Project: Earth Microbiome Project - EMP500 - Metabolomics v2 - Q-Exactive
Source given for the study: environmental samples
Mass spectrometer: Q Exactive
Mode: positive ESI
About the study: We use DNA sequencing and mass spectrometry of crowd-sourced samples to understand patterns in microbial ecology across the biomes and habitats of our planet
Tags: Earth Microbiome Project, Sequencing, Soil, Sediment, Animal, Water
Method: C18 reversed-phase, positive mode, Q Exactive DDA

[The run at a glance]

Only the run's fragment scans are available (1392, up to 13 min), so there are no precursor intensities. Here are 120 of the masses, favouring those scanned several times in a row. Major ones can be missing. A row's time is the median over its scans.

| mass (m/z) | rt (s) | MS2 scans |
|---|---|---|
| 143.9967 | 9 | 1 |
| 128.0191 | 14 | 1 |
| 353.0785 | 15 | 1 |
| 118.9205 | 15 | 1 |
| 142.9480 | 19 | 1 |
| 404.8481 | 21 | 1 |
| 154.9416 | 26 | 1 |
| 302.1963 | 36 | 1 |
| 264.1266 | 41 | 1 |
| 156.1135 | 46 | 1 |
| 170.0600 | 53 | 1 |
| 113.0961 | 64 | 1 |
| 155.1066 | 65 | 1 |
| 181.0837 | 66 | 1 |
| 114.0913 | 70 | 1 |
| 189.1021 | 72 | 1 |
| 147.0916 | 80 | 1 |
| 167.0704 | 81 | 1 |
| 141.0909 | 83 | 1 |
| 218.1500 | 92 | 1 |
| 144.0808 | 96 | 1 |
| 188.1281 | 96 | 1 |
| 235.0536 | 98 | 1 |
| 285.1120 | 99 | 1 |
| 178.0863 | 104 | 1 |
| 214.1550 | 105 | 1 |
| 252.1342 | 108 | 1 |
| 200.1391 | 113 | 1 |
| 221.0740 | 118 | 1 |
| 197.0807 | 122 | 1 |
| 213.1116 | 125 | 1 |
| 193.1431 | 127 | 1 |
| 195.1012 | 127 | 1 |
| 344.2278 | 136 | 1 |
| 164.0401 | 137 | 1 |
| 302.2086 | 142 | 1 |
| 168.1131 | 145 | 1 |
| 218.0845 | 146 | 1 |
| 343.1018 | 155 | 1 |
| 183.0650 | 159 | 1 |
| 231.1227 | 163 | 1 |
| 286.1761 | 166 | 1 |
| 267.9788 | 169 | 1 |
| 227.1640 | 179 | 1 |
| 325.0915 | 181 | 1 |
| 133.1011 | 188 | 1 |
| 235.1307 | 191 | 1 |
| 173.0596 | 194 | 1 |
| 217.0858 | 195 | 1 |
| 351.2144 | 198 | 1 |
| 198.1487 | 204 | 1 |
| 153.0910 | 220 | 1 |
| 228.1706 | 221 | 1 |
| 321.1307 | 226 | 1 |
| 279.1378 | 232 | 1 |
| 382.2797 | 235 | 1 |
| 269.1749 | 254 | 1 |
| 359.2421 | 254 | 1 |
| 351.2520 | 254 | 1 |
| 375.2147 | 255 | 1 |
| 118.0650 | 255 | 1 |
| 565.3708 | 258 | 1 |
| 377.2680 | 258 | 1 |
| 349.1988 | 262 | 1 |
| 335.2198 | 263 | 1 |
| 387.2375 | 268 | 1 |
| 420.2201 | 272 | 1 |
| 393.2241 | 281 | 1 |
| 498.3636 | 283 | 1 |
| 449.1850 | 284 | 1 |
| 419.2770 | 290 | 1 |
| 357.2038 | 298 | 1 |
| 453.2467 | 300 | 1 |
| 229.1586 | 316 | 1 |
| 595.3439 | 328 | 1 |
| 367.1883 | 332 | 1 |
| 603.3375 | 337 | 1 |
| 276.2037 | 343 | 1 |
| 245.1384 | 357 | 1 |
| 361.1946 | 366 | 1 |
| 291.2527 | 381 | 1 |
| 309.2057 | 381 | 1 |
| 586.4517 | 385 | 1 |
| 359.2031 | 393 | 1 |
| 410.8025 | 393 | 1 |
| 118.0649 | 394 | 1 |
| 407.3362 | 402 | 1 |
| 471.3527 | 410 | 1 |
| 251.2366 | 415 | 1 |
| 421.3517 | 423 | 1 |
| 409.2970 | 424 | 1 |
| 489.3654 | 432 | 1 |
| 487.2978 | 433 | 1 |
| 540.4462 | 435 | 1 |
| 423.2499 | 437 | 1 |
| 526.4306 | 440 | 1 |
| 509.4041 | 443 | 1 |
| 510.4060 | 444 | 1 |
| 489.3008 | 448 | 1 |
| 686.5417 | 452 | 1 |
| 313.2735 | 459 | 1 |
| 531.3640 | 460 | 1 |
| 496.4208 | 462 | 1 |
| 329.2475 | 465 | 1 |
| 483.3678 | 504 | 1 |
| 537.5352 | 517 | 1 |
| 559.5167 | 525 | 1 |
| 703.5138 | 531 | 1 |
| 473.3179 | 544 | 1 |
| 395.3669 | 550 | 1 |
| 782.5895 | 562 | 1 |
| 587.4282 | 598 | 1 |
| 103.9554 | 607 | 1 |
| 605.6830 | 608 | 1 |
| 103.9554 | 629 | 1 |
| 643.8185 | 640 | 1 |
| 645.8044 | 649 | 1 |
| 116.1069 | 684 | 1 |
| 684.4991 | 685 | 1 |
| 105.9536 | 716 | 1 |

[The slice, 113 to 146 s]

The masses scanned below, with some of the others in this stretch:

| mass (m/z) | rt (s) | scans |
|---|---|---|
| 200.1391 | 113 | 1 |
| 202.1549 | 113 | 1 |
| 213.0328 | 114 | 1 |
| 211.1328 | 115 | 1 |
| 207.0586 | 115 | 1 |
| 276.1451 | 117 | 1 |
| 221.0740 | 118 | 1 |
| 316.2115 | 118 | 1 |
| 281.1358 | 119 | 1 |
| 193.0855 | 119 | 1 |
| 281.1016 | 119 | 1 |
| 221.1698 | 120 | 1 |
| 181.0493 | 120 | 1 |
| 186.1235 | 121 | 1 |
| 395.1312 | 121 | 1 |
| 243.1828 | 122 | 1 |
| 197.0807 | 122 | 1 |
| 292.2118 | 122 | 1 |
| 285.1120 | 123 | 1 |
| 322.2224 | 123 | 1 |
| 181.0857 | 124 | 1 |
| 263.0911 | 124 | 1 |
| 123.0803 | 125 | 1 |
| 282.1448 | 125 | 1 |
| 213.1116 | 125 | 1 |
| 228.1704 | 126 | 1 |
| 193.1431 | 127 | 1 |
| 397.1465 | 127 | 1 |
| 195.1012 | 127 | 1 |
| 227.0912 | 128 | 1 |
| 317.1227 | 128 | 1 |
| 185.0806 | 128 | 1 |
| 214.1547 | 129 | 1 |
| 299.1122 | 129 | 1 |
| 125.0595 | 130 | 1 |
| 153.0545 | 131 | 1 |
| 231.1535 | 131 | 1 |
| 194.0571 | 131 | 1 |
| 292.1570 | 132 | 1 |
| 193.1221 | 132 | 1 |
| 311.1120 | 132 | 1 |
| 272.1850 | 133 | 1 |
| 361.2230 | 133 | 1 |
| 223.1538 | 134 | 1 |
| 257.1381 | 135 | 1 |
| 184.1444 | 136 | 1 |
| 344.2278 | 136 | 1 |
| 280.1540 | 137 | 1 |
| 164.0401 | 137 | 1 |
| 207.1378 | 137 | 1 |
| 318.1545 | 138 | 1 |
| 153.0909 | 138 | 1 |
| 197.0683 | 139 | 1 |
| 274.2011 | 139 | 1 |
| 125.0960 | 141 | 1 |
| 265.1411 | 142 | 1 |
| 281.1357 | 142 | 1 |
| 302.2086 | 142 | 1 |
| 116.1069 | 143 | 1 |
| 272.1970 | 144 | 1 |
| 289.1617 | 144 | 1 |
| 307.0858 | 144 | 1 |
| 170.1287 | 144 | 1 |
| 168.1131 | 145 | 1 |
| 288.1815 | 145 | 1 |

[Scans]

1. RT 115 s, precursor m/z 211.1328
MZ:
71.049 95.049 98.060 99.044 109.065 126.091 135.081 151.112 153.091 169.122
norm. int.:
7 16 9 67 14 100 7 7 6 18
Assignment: Likely formula C12H18O3 ([M+H]+, ion C12H19O3+). (p = 0.72).
Fragment ions:
- 169.122: C10H17O2+
- 153.091: C9H13O2+
- 151.112: C10H15O+
- 135.081: C9H11O+
- 109.065: C7H9O+
- 99.044: C5H7O2+
- 95.049: C6H7O+
- 71.049: C4H7O+

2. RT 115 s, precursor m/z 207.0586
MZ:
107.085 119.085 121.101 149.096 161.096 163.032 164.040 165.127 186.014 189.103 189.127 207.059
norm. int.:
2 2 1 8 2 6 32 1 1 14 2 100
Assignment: Small ions: 119.085 C9H11+.

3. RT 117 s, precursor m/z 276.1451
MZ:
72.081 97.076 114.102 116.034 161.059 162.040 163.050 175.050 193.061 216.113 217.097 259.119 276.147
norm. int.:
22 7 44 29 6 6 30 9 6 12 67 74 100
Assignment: Candidate ion formulas, none certain: C13H18N5O2+ 0.88. Top candidate: [M+H]+ of C13H17N5O2. Under C13H18N5O2+: assigned product ions: 259.119 C13H15N4O2+, 217.097 C12H13N2O2+, 216.113 C12H14N3O+, 175.050 C9H7N2O2+, 163.050 C8H7N2O2+, 162.040 C6H4N5O+, 161.059 C10H9O2+, 114.102 C5H12N3+, 97.076 C5H9N2+, 72.081 C4H10N+. Neutral losses: NH3 to 259.119.

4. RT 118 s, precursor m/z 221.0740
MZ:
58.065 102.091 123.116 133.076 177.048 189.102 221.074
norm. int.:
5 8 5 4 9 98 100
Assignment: Best ion formula, uncertain: C11H13N2OS+. (p = 0.51).
Fragment ions:
- 221.074: C11H13N2OS+ (precursor)
- 189.102: C11H13N2O+
- 177.048: C9H9N2S+
- 133.076: C8H9N2+
- 58.065: C3H8N+

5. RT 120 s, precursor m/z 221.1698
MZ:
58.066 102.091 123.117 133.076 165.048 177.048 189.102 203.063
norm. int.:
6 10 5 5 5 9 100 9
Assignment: Small ions: 102.091 C5H12NO+, 58.066 C3H8N+.

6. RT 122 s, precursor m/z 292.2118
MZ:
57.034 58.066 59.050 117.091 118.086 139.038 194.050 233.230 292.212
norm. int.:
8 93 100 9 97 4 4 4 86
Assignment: Best ion formula, uncertain: C14H30NO5+. (p = 0.87).
Fragment ions:
- 292.212: C14H30NO5+ (precursor)
- 139.038: C7H7O3+
- 118.086: C5H12NO2+
- 117.091: C6H13O2+
- 59.050: C3H7O+
- 58.066: C3H8N+
- 57.034: C3H5O+

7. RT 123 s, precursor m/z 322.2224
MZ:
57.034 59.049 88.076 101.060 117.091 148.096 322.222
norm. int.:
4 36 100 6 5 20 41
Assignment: Best ion formula, uncertain: C15H32NO6+. (p = 0.68).
Fragment ions:
- 322.222: C15H32NO6+ (precursor)
- 148.096: C6H14NO3+
- 117.091: C6H13O2+
- 101.060: C5H9O2+
- 88.076: C4H10NO+
- 59.049: C3H7O+
- 57.034: C3H5O+
Chance of each structure for C15H31NO6 [M+H]+:
- ethyl 3-[bis[2-(ethoxymethoxy)ethyl]amino]propanoate, CCOCOCCN(CCOCOCC)CCC(=O)OCC 0.12
- CC=COCCOCCOCCOCCOCCOCCN 0.04
- other 0.84

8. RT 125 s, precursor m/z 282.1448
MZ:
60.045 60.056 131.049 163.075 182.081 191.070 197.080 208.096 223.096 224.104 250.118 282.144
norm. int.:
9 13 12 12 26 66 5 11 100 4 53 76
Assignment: Best ion formula, uncertain: C13H20N3O4+. (p = 0.62).
Fragment ions:
- 282.144: C13H20N3O4+ (precursor)
- 250.118: C12H16N3O3+
- 223.096: C12H15O4+
- 208.096: C11H14NO3+
- 197.080: C10H13O4+
- 191.070: C11H11O3+
- 182.081: C9H12NO3+
- 163.075: C10H11O2+
- 131.049: C9H7O+
- 60.045: C2H6NO+

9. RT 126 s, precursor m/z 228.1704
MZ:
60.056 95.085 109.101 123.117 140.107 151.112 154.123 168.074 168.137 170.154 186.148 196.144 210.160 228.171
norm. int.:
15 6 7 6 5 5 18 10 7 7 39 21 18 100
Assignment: Best ion formula, uncertain: C11H22N3O2+. (p = 0.62).
Fragment ions:
- 228.171: C11H22N3O2+ (precursor)
- 210.160: C11H20N3O+
- 196.144: C10H18N3O+
- 186.148: C10H20NO2+
- 170.154: C10H20NO+
- 168.137: C10H18NO+
- 154.123: C9H16NO+
- 151.112: C10H15O+
- 140.107: C8H14NO+
- 123.117: C9H15+
- 109.101: C8H13+
- 95.085: C7H11+

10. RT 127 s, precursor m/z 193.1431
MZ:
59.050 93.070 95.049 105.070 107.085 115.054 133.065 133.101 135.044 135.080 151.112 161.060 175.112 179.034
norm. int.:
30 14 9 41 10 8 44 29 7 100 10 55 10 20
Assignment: Composition C9H21O4+; not identified further. A better scan would help confirm this. Some main peaks are unassigned, so the spectrum may be mixed.

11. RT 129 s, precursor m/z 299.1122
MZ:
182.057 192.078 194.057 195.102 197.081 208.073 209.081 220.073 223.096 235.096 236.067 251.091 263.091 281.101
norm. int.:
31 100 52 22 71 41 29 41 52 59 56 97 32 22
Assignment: Composition C14H19O7+; not identified further. (p = 0.99).
Fragment ions:
- 281.101: C14H17O6+
- 263.091: C14H15O5+
- 251.091: C13H15O5+
- 236.067: C12H12O5+•
- 235.096: C13H15O4+
- 223.096: C12H15O4+
- 220.073: C12H12O4+•
- 209.081: C11H13O4+
- 208.073: C11H12O4+•
- 197.081: C10H13O4+
- 195.102: C11H15O3+
- 194.057: C10H10O4+•
- 192.078: C11H12O3+•
- 182.057: C9H10O4+•

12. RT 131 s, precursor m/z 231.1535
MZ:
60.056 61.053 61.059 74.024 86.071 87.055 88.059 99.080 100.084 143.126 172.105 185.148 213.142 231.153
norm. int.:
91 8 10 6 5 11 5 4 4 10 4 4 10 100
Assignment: Likely formula C10H19N3O3 ([M+H]+, ion C10H20N3O3+). (p = 0.89) Likely class: Carboxylic acids and derivatives. The selected precursor is its M+1 isotope peak.

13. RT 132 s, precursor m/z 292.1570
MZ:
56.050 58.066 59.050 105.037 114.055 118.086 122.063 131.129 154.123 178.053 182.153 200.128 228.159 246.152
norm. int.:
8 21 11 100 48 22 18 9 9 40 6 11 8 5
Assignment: Formula C13H25NO4S ([M+H]+), rings plus double bonds: 2. No structure assigned.
Fragment ions:
- 246.152: C12H24NO2S+
- 228.159: C12H22NO3+
- 200.128: C10H18NO3+
- 182.153: C11H20NO+
- 178.053: C6H12NO3S+
- 154.123: C9H16NO+
- 122.063: C4H12NOS+
- 118.086: C5H12NO2+
- 114.055: C5H8NO2+
- 105.037: C4H9OS+
- 59.050: C3H7O+
- 58.066: C3H8N+
- 56.050: C3H6N+

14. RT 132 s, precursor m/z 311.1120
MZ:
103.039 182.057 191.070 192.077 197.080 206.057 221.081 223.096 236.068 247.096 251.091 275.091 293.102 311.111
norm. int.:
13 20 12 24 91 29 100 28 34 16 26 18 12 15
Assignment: Composition C15H19O7+; not identified further. (p = 0.99).
Fragment ions:
- 311.111: C15H19O7+ (precursor)
- 293.102: C15H17O6+
- 275.091: C15H15O5+
- 251.091: C13H15O5+
- 247.096: C14H15O4+
- 236.068: C12H12O5+•
- 223.096: C12H15O4+
- 221.081: C12H13O4+
- 206.057: C11H10O4+•
- 197.080: C10H13O4+
- 192.077: C11H12O3+•
- 191.070: C11H11O3+
- 182.057: C9H10O4+•
- 103.039: C4H7O3+

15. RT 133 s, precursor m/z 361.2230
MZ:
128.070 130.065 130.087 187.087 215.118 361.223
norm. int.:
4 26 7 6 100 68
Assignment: Candidate ion formulas, none certain: C19H29N4O3+ 0.56. Top candidate: [M+H]+ of C19H28N4O3. Under C19H29N4O3+: assigned ions: 215.118 C13H15N2O+, 187.087 C11H11N2O+, 130.087 C6H12NO2+, 130.065 C9H8N+, 128.070 C6H10NO2+.

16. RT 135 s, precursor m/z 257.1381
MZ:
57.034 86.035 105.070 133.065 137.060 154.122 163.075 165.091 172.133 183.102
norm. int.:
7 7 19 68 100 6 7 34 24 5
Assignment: Likely formula C13H20O5 ([M+H]+, ion C13H21O5+). (p = 0.99).
Fragment ions:
- 183.102: C10H15O3+
- 165.091: C10H13O2+
- 163.075: C10H11O2+
- 137.060: C8H9O2+
- 133.065: C9H9O+
- 105.070: C8H9+
- 57.034: C3H5O+
Chance of each structure for C13H20O5 [M+H]+:
- 2-[4-(3-Hydroxypropyl)-2-methoxyphenoxy]-1,3-propanediol, COc1cc(CCCO)ccc1OC(CO)CO 0.49
- other 0.51

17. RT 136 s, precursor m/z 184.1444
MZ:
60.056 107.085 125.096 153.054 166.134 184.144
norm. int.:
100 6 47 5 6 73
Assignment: Composition C9H18N3O+; not identified further. (p = 0.94).
Fragment ions:
- 184.144: C9H18N3O+ (precursor)
- 166.134: C9H16N3+
- 125.096: C8H13O+
- 107.085: C8H11+

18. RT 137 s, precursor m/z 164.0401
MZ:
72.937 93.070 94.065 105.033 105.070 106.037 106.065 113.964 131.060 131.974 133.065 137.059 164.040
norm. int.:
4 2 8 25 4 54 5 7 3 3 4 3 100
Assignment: Small ions: 131.060 C8H7N2+.

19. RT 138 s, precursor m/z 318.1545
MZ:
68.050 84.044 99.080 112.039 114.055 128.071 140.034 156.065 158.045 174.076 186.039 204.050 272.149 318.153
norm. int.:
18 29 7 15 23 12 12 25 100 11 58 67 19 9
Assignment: Likely formula C14H23NO7 ([M+H]+, ion C14H24NO7+). (p = 0.98). Likely class: Carboxylic acids and derivatives.
Fragment ions:
- 318.153: C14H24NO7+ (precursor)
- 272.149: C13H22NO5+
- 204.050: C7H10NO6+
- 186.039: C7H8NO5+
- 174.076: C7H12NO4+
- 158.045: C6H8NO4+
- 156.065: C7H10NO3+
- 140.034: C6H6NO3+
- 128.071: C6H10NO2+
- 114.055: C5H8NO2+
- 112.039: C5H6NO2+
- 99.080: C6H11O+
- 84.044: C4H6NO+
- 68.050: C4H6N+

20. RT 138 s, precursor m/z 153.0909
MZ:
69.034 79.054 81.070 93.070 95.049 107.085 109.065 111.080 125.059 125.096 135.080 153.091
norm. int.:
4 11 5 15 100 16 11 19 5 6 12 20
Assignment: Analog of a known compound (C=CCc1cc(OC)c(O)cc1C); mass difference -26.0157, -C2H2. Likely C9H12O2, observed as [M+H]+. Suggests C2H2 fewer. The formula is firmer than the structure.
Fragment ions:
- 153.091: C9H13O2+ (precursor)
- 135.080: C9H11O+
- 125.096: C8H13O+
- 111.080: C7H11O+
- 109.065: C7H9O+
- 107.085: C8H11+
- 95.049: C6H7O+
- 93.070: C7H9+
- 81.070: C6H9+
- 79.054: C6H7+
- 69.034: C4H5O+

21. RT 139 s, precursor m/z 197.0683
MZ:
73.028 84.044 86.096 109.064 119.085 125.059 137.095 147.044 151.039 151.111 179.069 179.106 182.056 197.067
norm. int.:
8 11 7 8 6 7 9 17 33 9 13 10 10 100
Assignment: Composition C10H10N2NaO+; not identified further. This ion alone may not settle the call.

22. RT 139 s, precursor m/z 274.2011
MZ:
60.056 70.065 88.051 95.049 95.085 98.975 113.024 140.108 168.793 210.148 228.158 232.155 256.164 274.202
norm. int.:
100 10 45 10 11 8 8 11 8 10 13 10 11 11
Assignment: Best ion formula, uncertain: C14H28NO4+. A better scan would help confirm this. (p = 0.81).
Fragment ions:
- 274.202: C14H28NO4+ (precursor)
- 210.148: C12H20NO2+
- 113.024: C5H5O3+
- 95.085: C7H11+
- 95.049: C6H7O+
- 70.065: C4H8N+

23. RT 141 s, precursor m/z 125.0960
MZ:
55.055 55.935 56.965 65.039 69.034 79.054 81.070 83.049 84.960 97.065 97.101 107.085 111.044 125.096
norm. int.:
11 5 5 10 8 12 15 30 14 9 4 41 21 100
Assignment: Likely formula C8H12O ([M+H]+, ion C8H13O+). (p = 0.78).
Fragment ions:
- 125.096: C8H13O+ (precursor)
- 107.085: C8H11+
- 97.101: C7H13+
- 97.065: C6H9O+
- 83.049: C5H7O+
- 81.070: C6H9+
- 79.054: C6H7+
- 69.034: C4H5O+
- 65.039: C5H5+
- 55.055: C4H7+

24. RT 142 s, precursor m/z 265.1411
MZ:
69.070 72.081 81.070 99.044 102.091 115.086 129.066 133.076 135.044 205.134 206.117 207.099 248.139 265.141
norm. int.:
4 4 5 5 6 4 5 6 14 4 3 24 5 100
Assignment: Best ion formula, uncertain: C13H22NaO4+. This ion alone may not settle the call. (p = 0.63).
Fragment ions:
- 265.141: C13H22NaO4+ (precursor)
- 207.099: C10H16NaO3+
- 135.044: C8H7O2+
- 99.044: C5H7O2+
- 81.070: C6H9+
- 69.070: C5H9+

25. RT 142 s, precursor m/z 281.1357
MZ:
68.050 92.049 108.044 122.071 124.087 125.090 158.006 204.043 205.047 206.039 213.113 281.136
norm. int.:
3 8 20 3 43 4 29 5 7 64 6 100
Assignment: Best ion formula, uncertain: C13H22NaO5+. This ion alone may not settle the call.

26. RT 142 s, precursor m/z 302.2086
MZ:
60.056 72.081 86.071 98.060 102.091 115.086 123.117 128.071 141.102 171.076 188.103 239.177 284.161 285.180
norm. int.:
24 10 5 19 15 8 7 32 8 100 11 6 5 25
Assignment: Small ions: 171.076 C7H11N2O3+, 141.102 C7H13N2O+, 128.071 C6H10NO2+, 123.117 C9H15+, 115.086 C5H11N2O+, 102.091 C5H12NO+, 98.060 C5H8NO+, 86.071 C3H8N3+, 72.081 C4H10N+.

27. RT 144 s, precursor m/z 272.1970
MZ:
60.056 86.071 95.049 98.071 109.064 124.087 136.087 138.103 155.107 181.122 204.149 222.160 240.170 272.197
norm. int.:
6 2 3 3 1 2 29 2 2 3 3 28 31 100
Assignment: Candidate ion formulas, none certain: C13H26N3O3+ 0.56. Top candidate: [M+H]+ of C13H25N3O3. Under C13H26N3O3+: assigned ions: 240.170 C12H22N3O2+, 222.160 C12H20N3O+, 204.149 C12H18N3+, 181.122 C11H17O2+, 155.107 C9H15O2+, 138.103 C7H12N3+, 136.087 C7H10N3+, 124.087 C6H10N3+, 109.064 C7H9O+, 98.071 C4H8N3+, 95.049 C6H7O+, 86.071 C3H8N3+. Neutral losses: CH4O to 240.170.

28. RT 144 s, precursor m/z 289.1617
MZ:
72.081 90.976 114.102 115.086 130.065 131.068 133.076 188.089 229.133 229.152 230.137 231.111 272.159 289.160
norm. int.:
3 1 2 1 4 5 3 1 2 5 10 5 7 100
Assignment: Candidate ion formulas, none certain: C10H21N6O4+ 0.32. Small ions: 133.076 C8H9N2+, 115.086 C5H11N2O+, 114.102 C5H12N3+, 72.081 C4H10N+.

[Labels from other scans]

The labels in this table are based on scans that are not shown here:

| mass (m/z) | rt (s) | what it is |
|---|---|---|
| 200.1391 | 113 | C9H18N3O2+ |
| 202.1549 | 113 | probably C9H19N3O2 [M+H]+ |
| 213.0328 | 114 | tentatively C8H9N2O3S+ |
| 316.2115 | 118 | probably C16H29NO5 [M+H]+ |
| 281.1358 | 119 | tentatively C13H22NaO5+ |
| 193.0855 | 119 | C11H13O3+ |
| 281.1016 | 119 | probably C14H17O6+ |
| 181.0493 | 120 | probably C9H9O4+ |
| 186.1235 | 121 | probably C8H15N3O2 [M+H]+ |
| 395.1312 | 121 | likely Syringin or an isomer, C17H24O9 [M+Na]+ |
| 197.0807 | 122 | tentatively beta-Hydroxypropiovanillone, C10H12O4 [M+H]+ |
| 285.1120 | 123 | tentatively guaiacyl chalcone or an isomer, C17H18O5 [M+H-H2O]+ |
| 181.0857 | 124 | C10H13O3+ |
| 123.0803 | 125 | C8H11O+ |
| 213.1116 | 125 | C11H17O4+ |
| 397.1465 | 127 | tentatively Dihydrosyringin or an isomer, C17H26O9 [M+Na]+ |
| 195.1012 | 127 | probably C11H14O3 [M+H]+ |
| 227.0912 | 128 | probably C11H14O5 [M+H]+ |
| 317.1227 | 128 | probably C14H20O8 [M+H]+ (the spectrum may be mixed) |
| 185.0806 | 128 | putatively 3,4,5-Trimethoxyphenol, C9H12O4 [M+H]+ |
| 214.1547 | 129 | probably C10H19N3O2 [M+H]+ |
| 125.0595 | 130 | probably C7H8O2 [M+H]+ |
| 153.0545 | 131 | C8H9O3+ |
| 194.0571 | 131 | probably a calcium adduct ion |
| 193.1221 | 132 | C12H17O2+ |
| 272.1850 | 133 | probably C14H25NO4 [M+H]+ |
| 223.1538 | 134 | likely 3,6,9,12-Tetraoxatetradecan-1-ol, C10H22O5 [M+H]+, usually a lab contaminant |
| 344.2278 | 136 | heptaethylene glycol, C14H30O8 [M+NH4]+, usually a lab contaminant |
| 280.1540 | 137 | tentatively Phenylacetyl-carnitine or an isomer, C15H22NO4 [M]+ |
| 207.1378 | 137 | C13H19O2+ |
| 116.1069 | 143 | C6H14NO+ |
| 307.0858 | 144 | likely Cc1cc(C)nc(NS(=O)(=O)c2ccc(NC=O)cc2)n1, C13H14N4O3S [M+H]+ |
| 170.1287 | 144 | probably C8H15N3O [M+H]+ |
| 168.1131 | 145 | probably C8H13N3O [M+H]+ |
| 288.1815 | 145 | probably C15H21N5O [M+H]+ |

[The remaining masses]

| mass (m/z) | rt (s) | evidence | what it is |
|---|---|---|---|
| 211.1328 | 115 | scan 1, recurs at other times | probably C12H18O3 [M+H]+ (perhaps background, or a peak's tail) |
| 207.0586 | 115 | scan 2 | unassigned |
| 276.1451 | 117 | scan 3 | unassigned |
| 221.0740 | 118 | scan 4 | tentatively C11H13N2OS+ |
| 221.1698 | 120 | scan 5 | unassigned |
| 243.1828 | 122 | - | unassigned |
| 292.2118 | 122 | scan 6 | tentatively C14H30NO5+ |
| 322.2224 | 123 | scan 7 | tentatively C15H32NO6+ |
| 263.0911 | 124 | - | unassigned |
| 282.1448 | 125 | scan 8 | tentatively C13H20N3O4+ |
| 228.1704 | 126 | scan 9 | tentatively C11H22N3O2+ |
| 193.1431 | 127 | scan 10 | probably C9H21O4+ (the spectrum may be mixed) |
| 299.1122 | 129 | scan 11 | C14H19O7+ |
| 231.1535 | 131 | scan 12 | perhaps an isotope peak of C10H20N3O3+ |
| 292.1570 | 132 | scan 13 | probably C13H25NO4S [M+H]+ |
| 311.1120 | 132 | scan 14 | C15H19O7+ |
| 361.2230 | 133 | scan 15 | unassigned |
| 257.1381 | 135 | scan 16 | probably C13H20O5 [M+H]+ |
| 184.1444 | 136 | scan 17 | C9H18N3O+ |
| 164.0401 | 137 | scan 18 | unassigned |
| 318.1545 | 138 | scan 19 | probably C14H23NO7 [M+H]+ |
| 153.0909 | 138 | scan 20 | probably C9H12O2 [M+H]+ |
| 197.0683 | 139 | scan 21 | probably C10H10N2NaO+ |
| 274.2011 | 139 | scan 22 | tentatively C14H28NO4+ |
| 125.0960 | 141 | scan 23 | probably C8H12O [M+H]+ |
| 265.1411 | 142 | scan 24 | tentatively C13H22NaO4+ |
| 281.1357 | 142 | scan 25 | tentatively C13H22NaO5+ |
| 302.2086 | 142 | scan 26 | unassigned |
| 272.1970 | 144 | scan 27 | unassigned |
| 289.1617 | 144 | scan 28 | unassigned |